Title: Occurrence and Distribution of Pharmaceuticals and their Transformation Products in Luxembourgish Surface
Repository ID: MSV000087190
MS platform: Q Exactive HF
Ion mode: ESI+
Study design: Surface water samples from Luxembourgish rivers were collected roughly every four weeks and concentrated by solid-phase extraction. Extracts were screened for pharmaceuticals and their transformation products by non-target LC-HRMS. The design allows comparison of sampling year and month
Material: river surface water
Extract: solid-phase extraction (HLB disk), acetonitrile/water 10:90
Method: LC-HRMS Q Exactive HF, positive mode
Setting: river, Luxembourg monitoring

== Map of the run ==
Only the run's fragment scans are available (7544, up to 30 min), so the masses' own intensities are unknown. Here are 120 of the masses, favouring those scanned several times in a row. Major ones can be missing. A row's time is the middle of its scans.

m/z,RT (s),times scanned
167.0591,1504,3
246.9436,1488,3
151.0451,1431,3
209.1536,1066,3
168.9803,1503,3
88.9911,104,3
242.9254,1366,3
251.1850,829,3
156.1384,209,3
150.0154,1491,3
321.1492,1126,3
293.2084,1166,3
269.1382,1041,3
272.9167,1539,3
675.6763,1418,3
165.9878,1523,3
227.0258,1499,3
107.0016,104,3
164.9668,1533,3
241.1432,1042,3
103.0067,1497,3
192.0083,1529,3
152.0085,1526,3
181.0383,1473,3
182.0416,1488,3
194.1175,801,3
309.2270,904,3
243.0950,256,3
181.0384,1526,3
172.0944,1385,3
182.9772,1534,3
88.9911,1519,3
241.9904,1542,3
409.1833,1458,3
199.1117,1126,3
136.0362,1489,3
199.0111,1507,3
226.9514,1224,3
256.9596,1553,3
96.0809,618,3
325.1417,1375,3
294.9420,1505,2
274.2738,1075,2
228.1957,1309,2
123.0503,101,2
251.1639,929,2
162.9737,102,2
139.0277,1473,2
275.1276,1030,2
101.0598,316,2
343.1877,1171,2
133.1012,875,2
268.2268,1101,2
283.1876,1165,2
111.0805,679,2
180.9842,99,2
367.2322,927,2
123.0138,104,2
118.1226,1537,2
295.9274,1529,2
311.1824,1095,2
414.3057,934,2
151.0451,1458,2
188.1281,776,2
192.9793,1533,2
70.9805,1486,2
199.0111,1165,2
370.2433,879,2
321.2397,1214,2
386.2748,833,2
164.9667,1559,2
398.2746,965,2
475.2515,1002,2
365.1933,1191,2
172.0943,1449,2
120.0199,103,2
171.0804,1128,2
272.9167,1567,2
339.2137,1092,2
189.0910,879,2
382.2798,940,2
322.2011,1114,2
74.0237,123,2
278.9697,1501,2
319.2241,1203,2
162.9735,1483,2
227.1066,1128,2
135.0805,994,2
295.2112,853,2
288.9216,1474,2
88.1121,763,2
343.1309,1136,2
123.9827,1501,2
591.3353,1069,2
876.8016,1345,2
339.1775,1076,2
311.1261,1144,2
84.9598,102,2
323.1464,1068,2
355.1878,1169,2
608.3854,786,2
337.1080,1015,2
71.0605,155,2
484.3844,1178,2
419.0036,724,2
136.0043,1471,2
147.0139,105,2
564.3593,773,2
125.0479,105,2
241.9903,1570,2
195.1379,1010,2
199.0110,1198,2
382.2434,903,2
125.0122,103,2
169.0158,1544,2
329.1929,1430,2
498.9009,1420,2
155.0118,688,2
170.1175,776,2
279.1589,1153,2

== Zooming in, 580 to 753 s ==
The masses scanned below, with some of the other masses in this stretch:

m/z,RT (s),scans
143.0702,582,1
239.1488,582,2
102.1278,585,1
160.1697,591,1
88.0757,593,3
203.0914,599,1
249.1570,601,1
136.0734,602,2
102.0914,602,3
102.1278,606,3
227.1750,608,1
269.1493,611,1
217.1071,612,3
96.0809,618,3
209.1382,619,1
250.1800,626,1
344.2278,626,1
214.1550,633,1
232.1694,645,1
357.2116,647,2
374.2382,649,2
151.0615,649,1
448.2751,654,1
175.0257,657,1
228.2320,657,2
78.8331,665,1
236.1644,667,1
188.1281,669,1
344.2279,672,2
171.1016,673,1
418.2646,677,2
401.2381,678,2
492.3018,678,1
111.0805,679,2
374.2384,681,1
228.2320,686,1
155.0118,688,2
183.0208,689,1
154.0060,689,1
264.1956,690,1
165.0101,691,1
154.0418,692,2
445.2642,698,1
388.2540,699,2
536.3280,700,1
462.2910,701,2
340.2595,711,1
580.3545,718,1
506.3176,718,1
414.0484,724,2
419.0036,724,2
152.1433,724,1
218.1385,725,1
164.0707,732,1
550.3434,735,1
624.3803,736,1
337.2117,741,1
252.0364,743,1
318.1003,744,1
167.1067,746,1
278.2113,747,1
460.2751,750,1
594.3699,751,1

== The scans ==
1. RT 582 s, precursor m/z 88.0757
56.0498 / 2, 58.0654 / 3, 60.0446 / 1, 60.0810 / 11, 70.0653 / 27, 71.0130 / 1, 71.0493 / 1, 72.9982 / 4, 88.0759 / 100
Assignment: Likely formula C4H9NO ([M+H]+, ion C4H10NO+). This scan alone may not settle the call. Estimated probability 0.93.
Peaks: 56.0498 C3H6N+ loss of CH4O | 58.0654 C3H8N+ loss of CH2O | 60.0810 C3H10N+ loss of CO | 70.0653 C4H8N+ loss of H2O | 71.0493 C4H7O+ loss of NH3 | 88.0759 C4H10NO+ (precursor)
Candidates for C4H9NO [M+H]+, with the chance of each: 0.17 2-(1-Aziridinyl)ethanol, OCCN1CC1 | 0.03 butanal oxime, CCCC=NO | 0.03 N-propylformamide, CCCNC=O | 0.77 not listed

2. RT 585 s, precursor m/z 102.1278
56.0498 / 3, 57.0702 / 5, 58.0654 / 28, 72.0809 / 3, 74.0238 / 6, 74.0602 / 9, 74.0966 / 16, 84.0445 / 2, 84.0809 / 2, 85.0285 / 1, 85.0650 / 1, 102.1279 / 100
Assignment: Likely formula C6H15N ([M+H]+, ion C6H16N+). Estimated probability 0.97. Likely class: Organonitrogen compounds.
Peaks: 57.0702 C4H9+ loss of C2H7N | 58.0654 C3H8N+ loss of C3H8 | 72.0809 C4H10N+ loss of C2H6 | 74.0966 C4H12N+ loss of C2H4 | 102.1279 C6H16N+ (precursor)
Candidates for C6H15N [M+H]+, with the chance of each: 0.56 Triethylamine, CCN(CC)CC | 0.04 hexylamine, CCCCCCN | 0.40 not listed

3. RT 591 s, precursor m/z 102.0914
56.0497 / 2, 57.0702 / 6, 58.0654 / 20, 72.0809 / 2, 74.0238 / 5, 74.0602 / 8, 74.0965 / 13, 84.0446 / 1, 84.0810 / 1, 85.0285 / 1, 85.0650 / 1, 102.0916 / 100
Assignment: Composition C5H12NO+; not identified further. Estimated probability 1.00.
Peaks: 56.0497 C3H6N+ loss of C2H6O | 57.0702 C4H9+ loss of CH3NO | 58.0654 C3H8N+ loss of C2H4O | 72.0809 C4H10N+ loss of CH2O | 74.0602 C3H8NO+ loss of C2H4 | 74.0965 C4H12N+ loss of CO | 84.0810 C5H10N+ loss of H2O | 85.0650 C5H9O+ loss of NH3 | 102.0916 C5H12NO+ (precursor)

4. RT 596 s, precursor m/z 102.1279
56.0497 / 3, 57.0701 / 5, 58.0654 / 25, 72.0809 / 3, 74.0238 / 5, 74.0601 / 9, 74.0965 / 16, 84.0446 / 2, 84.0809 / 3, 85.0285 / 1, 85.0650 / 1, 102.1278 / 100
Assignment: Likely formula C6H15N ([M+H]+, ion C6H16N+). Estimated probability 0.97. Likely class: Organonitrogen compounds.
Peaks: 57.0701 C4H9+ loss of C2H7N | 58.0654 C3H8N+ loss of C3H8 | 72.0809 C4H10N+ loss of C2H6 | 74.0965 C4H12N+ loss of C2H4 | 102.1278 C6H16N+ (precursor)
Candidates for C6H15N [M+H]+, with the chance of each: 0.56 Triethylamine, CCN(CC)CC | 0.04 hexylamine, CCCCCCN | 0.40 not listed

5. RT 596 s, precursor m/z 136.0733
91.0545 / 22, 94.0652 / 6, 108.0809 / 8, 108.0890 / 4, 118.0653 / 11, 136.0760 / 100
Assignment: Composition C8H10NO+; not identified further. Estimated probability 0.92.
Peaks: 91.0545 C7H7+ loss of CH3NO | 94.0652 C6H8N+ loss of C2H2O | 108.0809 C7H10N+ loss of CO | 118.0653 C8H8N+ loss of H2O | 136.0760 C8H10NO+ (precursor)

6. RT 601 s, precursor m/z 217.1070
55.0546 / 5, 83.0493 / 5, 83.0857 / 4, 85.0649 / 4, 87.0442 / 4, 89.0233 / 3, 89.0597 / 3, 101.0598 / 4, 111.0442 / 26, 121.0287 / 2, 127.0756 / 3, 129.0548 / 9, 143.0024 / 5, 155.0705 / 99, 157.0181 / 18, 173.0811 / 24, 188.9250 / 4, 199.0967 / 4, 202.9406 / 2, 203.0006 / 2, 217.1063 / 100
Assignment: Composition C10H17O5+; not identified further. Estimated probability 0.95.
Peaks: 55.0546 C4H7+ loss of C6H10O5 | 83.0493 C5H7O+ loss of C5H10O4 | 83.0857 C6H11+ loss of C4H6O5 | 87.0442 C4H7O2+ loss of C6H10O3 | 111.0442 C6H7O2+ loss of C4H10O3 | 129.0548 C6H9O3+ loss of C4H8O2 | 155.0705 C8H11O3+ loss of C2H6O2 | 173.0811 C8H13O4+ loss of C2H4O | 199.0967 C10H15O4+ loss of H2O | 217.1063 C10H17O5+ (precursor)

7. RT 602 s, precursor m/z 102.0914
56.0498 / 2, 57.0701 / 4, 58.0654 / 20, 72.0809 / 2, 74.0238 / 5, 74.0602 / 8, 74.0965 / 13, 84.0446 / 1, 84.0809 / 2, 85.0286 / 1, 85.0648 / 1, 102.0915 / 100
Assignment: Composition C5H12NO+; not identified further. Estimated probability 1.00.
Peaks: 56.0498 C3H6N+ loss of C2H6O | 57.0701 C4H9+ loss of CH3NO | 58.0654 C3H8N+ loss of C2H4O | 72.0809 C4H10N+ loss of CH2O | 74.0602 C3H8NO+ loss of C2H4 | 74.0965 C4H12N+ loss of CO | 84.0809 C5H10N+ loss of H2O | 102.0915 C5H12NO+ (precursor)

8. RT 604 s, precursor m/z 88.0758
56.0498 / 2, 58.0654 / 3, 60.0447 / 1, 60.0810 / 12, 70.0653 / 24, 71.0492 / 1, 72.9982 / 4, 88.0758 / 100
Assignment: Likely formula C4H9NO ([M+H]+, ion C4H10NO+). Estimated probability 0.79.
Peaks: 56.0498 C3H6N+ loss of CH4O | 58.0654 C3H8N+ loss of CH2O | 60.0447 C2H6NO+ loss of C2H4 | 60.0810 C3H10N+ loss of CO | 70.0653 C4H8N+ loss of H2O | 71.0492 C4H7O+ loss of NH3 | 88.0758 C4H10NO+ (precursor)
Candidates for C4H9NO [M+H]+, with the chance of each: 0.04 2-methylazetidin-2-ol, CC1(O)CCN1 | 0.04 3-aminobut-3-en-2-ol, C=C(N)C(C)O | 0.03 1-imino-2-methylpropan-2-ol, CC(C)(O)C=N | 0.89 not listed

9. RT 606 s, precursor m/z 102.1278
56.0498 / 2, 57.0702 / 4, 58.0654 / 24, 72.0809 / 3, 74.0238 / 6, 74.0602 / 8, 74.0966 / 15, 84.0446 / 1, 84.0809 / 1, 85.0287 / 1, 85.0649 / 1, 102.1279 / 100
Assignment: Likely formula C6H15N ([M+H]+, ion C6H16N+). Estimated probability 0.97.
Peaks: 57.0702 C4H9+ loss of C2H7N | 58.0654 C3H8N+ loss of C3H8 | 72.0809 C4H10N+ loss of C2H6 | 74.0966 C4H12N+ loss of C2H4 | 102.1279 C6H16N+ (precursor)
Candidates for C6H15N [M+H]+, with the chance of each: 0.56 Triethylamine, CCN(CC)CC | 0.04 hexylamine, CCCCCCN | 0.40 not listed

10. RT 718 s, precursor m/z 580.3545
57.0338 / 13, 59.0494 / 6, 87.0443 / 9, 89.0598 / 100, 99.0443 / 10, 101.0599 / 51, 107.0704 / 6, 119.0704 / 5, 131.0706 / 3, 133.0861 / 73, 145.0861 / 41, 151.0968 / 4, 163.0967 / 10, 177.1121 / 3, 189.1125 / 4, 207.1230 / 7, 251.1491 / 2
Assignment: Likely formula C24H50O14 ([M+NH4]+, ion C24H54NO14+). Estimated probability 0.99.
Peaks: 57.0338 C3H5O+ | 59.0494 C3H7O+ | 87.0443 C4H7O2+ | 89.0598 C4H9O2+ | 99.0443 C5H7O2+ | 101.0599 C5H9O2+ | 107.0704 C4H11O3+ | 119.0704 C5H11O3+ | 133.0861 C6H13O3+ | 145.0861 C7H13O3+ | 151.0968 C6H15O4+ | 163.0967 C7H15O4+ | 207.1230 C9H19O5+
Candidates for C24H50O14 [M+NH4]+, with the chance of each: 0.12 OCCOCCOCCOCCOCC(O)COCCOCC(O)COCCOCCOCCOCCO (in silico) | 0.88 not listed

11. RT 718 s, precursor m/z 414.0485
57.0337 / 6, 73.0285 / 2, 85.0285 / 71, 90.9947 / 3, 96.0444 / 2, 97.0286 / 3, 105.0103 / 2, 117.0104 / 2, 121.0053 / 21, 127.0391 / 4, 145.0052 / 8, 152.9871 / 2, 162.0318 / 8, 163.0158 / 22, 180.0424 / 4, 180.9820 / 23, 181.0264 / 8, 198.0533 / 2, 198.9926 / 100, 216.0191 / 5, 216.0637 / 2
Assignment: Level 2: Sucralose | C12H19Cl3O8 | [M+NH4]+ | ClC1C(CO)OC(OC2(CCl)OC(CCl)C(O)C2O)C(O)C1O No standard was run, so an isomer is possible.
Peaks: 85.0285 C4H5O2+ | 121.0053 C4H6ClO2+ | 127.0391 C6H7O3+ | 145.0052 C6H6ClO2+ | 162.0318 C6H9ClNO2+ | 163.0158 C6H8ClO3+ | 180.0424 C6H11ClNO3+ | 180.9820 C6H7Cl2O2+ | 198.9926 C6H9Cl2O3+

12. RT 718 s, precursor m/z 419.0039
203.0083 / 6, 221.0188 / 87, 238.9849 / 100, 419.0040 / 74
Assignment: Comes out with scan 11, and together they fit one molecule, C12H19Cl3O8, as [M+NH4]+ there and [M+Na]+ here. [M+Na]+ of C12H19Cl3O8: Sucralose, OCC1OC(OC2(CCl)OC(CCl)C(O)C2O)C(O)C(O)C1Cl, or an isomer much like it. Estimated probability 0.96.
Peaks: 203.0083 C6H9ClNaO4+ | 221.0188 C6H11ClNaO5+ loss of C6H8Cl2O3 | 238.9849 C6H10Cl2NaO4+ loss of C6H9ClO4 | 419.0040 C12H19Cl3NaO8+ (precursor)
Candidates for C12H19Cl3O8 [M+Na]+, with the chance of each: 0.50 Sucralose, OCC1OC(OC2(CCl)OC(CCl)C(O)C2O)C(O)C(O)C1Cl | 0.50 not listed

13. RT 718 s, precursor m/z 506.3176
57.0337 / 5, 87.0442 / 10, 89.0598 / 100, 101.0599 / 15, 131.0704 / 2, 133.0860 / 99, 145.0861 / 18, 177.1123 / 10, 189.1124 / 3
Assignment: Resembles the [M+NH4]+ spectrum of undecaethylene glycol (OCCOCCOCCOCCOCCOCCOCCOCCOCCOCCOCCO, m/z 520.3328); the precursor differs by -CH2. That gives C21H44O12 ([M+NH4]+). Probably one CH2 fewer (demethylated form or lower homolog); the site is not known. The link is tentative.
Peaks: 87.0442 C4H7O2+ | 89.0598 C4H9O2+ | 131.0704 C6H11O3+ | 133.0860 C6H13O3+ | 177.1123 C8H17O4+

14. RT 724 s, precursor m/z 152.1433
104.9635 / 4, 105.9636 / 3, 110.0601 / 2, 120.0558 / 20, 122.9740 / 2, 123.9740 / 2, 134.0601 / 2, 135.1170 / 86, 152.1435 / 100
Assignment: Composition C10H18N+; not identified further. Estimated probability 1.00.
Peaks: 135.1170 C10H15+ loss of NH3 | 152.1435 C10H18N+ (precursor)

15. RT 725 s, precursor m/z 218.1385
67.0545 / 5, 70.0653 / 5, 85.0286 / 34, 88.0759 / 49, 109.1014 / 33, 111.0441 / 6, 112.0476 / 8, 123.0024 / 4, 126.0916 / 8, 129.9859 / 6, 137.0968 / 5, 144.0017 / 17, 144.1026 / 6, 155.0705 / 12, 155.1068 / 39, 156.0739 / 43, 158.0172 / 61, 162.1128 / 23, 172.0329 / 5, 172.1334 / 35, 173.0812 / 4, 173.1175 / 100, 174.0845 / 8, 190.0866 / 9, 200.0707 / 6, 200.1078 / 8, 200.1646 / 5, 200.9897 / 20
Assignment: Composition C10H20NO4+; not identified further. Estimated probability 0.99.
Peaks: 67.0545 C5H7+ loss of C5H13NO4 | 70.0653 C4H8N+ loss of C6H12O4 | 85.0286 C4H5O2+ loss of C6H15NO2 | 88.0759 C4H10NO+ loss of C6H10O3 | 109.1014 C8H13+ loss of C2H7NO4 | 111.0441 C6H7O2+ | 126.0916 C7H12NO+ loss of C3H8O3 | 137.0968 C9H13O+ | 144.1026 C7H14NO2+ loss of C3H6O2 | 155.0705 C8H11O3+ | 155.1068 C9H15O2+ loss of CH5NO2 | 162.1128 C7H16NO3+ loss of C3H4O | 172.1334 C9H18NO2+ loss of CH2O2 | 173.0812 C8H13O4+ loss of C2H7N | 173.1175 C9H17O3+ loss of CH3NO

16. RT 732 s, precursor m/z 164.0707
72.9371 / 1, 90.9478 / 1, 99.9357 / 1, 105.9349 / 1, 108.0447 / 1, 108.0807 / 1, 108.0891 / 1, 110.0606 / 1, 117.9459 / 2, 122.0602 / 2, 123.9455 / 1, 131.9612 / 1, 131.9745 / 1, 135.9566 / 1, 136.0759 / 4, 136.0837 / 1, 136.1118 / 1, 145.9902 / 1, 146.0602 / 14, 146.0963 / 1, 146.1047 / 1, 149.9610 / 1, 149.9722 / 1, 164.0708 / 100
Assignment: Likely formula C9H9NO2 ([M+H]+, ion C9H10NO2+). Estimated probability 0.97.
Peaks: 108.0447 C6H6NO+ loss of C3H4O | 108.0807 C7H10N+ loss of C2O2 | 110.0606 C6H8NO+ loss of C3H2O | 122.0602 C7H8NO+ loss of C2H2O | 136.0759 C8H10NO+ loss of CO | 146.0602 C9H8NO+ loss of H2O | 164.0708 C9H10NO2+ (precursor)
Candidates for C9H9NO2 [M+H]+, with the chance of each: 0.06 1,6,7,8-tetrahydroquinoline-2,5-dione, O=C1CCCc2[nH]c(=O)ccc21 | 0.04 3-(4-methyl-6-oxo-1H-pyridin-3-yl)prop-2-enal, Cc1cc(=O)[nH]cc1C=CC=O | 0.04 O=C1CC2(C(=O)N1)C1CC13CC32 | 0.86 not listed

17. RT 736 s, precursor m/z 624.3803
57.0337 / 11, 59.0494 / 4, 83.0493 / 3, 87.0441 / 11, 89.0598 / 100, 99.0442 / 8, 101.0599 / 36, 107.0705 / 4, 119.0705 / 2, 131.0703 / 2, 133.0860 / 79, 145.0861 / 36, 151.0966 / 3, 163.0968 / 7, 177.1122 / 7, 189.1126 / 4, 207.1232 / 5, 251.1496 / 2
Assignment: Likely formula C26H54O15 ([M+NH4]+, ion C26H58NO15+). Estimated probability 0.96.
Peaks: 57.0337 C3H5O+ | 87.0441 C4H7O2+ | 89.0598 C4H9O2+ | 99.0442 C5H7O2+ | 101.0599 C5H9O2+ | 133.0860 C6H13O3+ | 145.0861 C7H13O3+ | 163.0968 C7H15O4+ | 177.1122 C8H17O4+ | 189.1126 C9H17O4+ | 207.1232 C9H19O5+

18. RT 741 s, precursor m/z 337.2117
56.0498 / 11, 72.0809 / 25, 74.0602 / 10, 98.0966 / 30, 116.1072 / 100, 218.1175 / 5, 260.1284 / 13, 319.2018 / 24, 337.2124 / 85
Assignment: Neutral formula C18H28N2O4 ([M+H]+); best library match Acebutolol, SMILES c1c(NC(=O)CCC)ccc(OCC(O)CNC(C)C)c1C(C)=O.
Peaks: 56.0498 C3H6N+ | 72.0809 C4H10N+ (piece *CNC(C)C) | 74.0602 C3H8NO+ | 98.0966 C6H12N+ | 116.1072 C6H14NO+ (piece *CC(O)CNC(C)C) | 218.1175 C13H16NO2+ loss of C5H13NO2 | 260.1284 C15H18NO3+ | 319.2018 C18H27N2O3+ loss of H2O | 337.2124 C18H29N2O4+ (precursor)

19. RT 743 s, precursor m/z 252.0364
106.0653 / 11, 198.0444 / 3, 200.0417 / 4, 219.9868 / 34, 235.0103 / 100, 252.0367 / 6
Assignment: Precursor loses NH3 to 235.0103.

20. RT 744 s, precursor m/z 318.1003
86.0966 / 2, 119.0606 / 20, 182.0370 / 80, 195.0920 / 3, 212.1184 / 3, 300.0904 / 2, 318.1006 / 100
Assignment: Likely formula C16H16ClN3O2 ([M+H]+, ion C16H17ClN3O2+). Estimated probability 0.77.
Peaks: 119.0606 C7H7N2+ loss of C9H10ClNO2 | 182.0370 C9H9ClNO+ loss of C7H8N2O | 318.1006 C16H17ClN3O2+ (precursor)

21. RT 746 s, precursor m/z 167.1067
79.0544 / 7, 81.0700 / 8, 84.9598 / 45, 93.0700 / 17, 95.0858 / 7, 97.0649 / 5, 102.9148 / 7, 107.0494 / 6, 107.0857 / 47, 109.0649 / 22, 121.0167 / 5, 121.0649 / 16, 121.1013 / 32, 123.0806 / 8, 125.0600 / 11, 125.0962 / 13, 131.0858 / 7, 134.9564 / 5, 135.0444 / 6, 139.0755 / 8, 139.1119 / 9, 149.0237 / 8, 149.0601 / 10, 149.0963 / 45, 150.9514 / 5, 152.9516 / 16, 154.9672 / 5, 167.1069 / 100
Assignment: Composition C10H15O2+; not identified further. Estimated probability 1.00.
Peaks: 79.0544 C6H7+ loss of C4H8O2 | 81.0700 C6H9+ loss of C4H6O2 | 93.0700 C7H9+ loss of C3H6O2 | 95.0858 C7H11+ loss of C3H4O2 | 97.0649 C6H9O+ loss of C4H6O | 107.0494 C7H7O+ loss of C3H8O | 107.0857 C8H11+ loss of C2H4O2 | 109.0649 C7H9O+ loss of C3H6O | 121.0649 C8H9O+ loss of C2H6O | 121.1013 C9H13+ loss of CH2O2 | 123.0806 C8H11O+ loss of C2H4O | 125.0600 C7H9O2+ loss of C3H6 | 125.0962 C8H13O+ loss of C2H2O | 131.0858 C10H11+ loss of 2 H2O | 139.0755 C8H11O2+ loss of C2H4 | 139.1119 C9H15O+ loss of CO | 149.0963 C10H13O+ loss of H2O | 167.1069 C10H15O2+ (precursor)

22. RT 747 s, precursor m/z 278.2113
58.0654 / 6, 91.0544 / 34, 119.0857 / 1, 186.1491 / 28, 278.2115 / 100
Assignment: Likely formula C17H28NO2 ([M]+, ion C17H28NO2+). Estimated probability 0.91.
Peaks: 58.0654 C3H8N+ | 91.0544 C7H7+ loss of C10H21NO2 | 186.1491 C10H20NO2+ loss of C7H8 | 278.2115 C17H28NO2+ (precursor)
Candidates for C17H28NO2 [M]+, with the chance of each: 0.24 C[N+](C)(CCCCCCCC(=O)O)Cc1ccccc1 (in silico) | 0.76 not listed

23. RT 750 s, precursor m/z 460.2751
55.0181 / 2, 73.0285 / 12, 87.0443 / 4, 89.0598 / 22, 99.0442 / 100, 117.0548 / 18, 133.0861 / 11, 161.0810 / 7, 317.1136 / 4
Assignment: Likely formula C19H38O11 ([M+NH4]+, ion C19H42NO11+). Estimated probability 0.96.
Peaks: 73.0285 C3H5O2+ | 89.0598 C4H9O2+ | 99.0442 C5H7O2+ | 117.0548 C5H9O3+ | 133.0861 C6H13O3+ | 161.0810 C7H13O4+
Candidates for C19H38O11 [M+NH4]+, with the chance of each: 0.20 O=C(O)CCOCCOCCOCCOCCOCCOCCOCCOCCO | 0.15 O=C(CCOCCOCCOCCOCCO)OCCOCCOCCOCCO (in silico) | 0.65 not listed

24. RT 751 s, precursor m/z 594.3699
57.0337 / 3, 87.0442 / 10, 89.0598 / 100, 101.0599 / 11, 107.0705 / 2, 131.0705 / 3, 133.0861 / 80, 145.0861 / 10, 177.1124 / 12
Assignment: Likely formula C25H52O14 ([M+NH4]+, ion C25H56NO14+). Estimated probability 0.97.
Peaks: 87.0442 C4H7O2+ | 89.0598 C4H9O2+ | 101.0599 C5H9O2+ | 133.0861 C6H13O3+ | 145.0861 C7H13O3+ | 177.1124 C8H17O4+
Candidates for C25H52O14 [M+NH4]+, with the chance of each: 0.07 OCCOCCOCCOCCOCCOCCOCC(O)COCCOCCOCCOCCOCCO (in silico) | 0.05 OCCOCCOCCOCCOCCOCCOCCOCCOCCOCCOCCOCC(O)CO (in silico) | 0.04 COC(O)COCCOCCOCCOCCOCCOCCOCCOCCOCCOCCOCCO | 0.03 OCCOCCOCCOCCOCCOCCOCCOCC(O)COCCOCCOCCOCCO (in silico) | 0.81 not listed

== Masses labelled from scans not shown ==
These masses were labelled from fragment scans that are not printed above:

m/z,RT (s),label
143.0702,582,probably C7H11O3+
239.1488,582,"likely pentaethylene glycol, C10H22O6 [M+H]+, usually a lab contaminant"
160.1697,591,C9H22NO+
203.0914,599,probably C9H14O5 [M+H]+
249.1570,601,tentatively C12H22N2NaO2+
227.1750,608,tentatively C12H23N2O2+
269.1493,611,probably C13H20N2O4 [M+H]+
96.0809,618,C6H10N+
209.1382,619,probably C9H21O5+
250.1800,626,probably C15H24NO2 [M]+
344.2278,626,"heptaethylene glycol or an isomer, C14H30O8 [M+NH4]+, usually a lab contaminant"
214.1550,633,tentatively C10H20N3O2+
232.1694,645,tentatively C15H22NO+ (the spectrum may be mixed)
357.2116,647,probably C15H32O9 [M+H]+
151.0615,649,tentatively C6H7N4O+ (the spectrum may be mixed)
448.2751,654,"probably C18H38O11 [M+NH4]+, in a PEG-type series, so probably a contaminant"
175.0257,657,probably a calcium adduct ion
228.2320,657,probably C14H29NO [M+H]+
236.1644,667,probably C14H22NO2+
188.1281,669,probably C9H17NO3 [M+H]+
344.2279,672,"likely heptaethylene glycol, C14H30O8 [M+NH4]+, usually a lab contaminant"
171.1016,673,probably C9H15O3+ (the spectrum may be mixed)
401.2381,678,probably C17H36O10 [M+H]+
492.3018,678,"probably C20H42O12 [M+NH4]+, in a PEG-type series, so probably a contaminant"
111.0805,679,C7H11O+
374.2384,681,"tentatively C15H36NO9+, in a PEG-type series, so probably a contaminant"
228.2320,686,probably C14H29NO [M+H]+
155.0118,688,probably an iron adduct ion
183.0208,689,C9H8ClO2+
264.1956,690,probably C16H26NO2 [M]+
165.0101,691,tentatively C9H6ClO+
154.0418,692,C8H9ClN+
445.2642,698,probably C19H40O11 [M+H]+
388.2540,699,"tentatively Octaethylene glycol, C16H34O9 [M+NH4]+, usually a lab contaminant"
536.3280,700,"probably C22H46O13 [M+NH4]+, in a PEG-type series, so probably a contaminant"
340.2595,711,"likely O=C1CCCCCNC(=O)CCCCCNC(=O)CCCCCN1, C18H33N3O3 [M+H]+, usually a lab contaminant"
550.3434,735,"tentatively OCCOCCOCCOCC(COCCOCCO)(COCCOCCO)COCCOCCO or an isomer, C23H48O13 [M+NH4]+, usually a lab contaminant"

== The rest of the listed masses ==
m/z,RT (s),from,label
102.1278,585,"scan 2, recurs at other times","probably C6H15N [M+H]+ (perhaps background, or a peak's tail)"
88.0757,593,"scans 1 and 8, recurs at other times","probably C4H9NO [M+H]+ (perhaps background, or a peak's tail)"
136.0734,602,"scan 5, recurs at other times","C8H10NO+ (perhaps background, or a peak's tail)"
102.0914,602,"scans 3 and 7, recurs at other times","C5H12NO+ (perhaps background, or a peak's tail)"
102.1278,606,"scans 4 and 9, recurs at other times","probably C6H15N [M+H]+ (perhaps background, or a peak's tail)"
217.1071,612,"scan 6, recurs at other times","C10H17O5+ (perhaps background, or a peak's tail)"
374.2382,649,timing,probably [M+NH4]+ of the molecule that gives 357.2116 (C15H32O9)
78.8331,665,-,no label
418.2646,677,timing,probably [M+NH4]+ of the molecule that gives 401.2381 (C17H36O10)
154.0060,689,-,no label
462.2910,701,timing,probably [M+NH4]+ of the molecule that gives 445.2642 (C19H40O11)
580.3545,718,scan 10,"probably C24H50O14 [M+NH4]+, in a PEG-type series, so probably a contaminant"
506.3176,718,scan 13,"probably C21H44O12 [M+NH4]+, in a PEG-type series, so probably a contaminant"
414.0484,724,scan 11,"putatively Sucralose or an isomer, C12H19Cl3O8 [M+NH4]+"
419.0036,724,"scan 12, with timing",probably [M+Na]+ of the molecule that gives 414.0484 (putatively Sucralose or an isomer)
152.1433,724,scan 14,C10H18N+
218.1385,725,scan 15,C10H20NO4+
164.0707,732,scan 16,probably C9H9NO2 [M+H]+
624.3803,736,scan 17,"probably C26H54O15 [M+NH4]+, in a PEG-type series, so probably a contaminant"
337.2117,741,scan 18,"putatively Acebutolol, C18H28N2O4 [M+H]+"
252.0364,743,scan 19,no label
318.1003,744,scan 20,probably C16H16ClN3O2 [M+H]+
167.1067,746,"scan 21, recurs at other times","C10H15O2+ (perhaps background, or a peak's tail)"
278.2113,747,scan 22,probably C17H28NO2 [M]+
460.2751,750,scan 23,probably C19H38O11 [M+NH4]+
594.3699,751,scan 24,"probably C25H52O14 [M+NH4]+, in a PEG-type series, so probably a contaminant"

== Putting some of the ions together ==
- At 647 s, 2 masses probably come from one molecule, C15H32O9: 357.2116 [M+H]+ and 374.2382 [M+NH4]+.
- At 678 s, 2 masses probably come from one molecule, C17H36O10: 401.2381 [M+H]+ and 418.2646 [M+NH4]+.
- At 698 s, 2 masses probably come from one molecule, C19H40O11: 445.2642 [M+H]+ and 462.2910 [M+NH4]+.
- At 724 s, 2 masses probably come from one molecule, putatively Sucralose or an isomer (C12H19Cl3O8): 414.0484 [M+NH4]+ and 419.0036 [M+Na]+.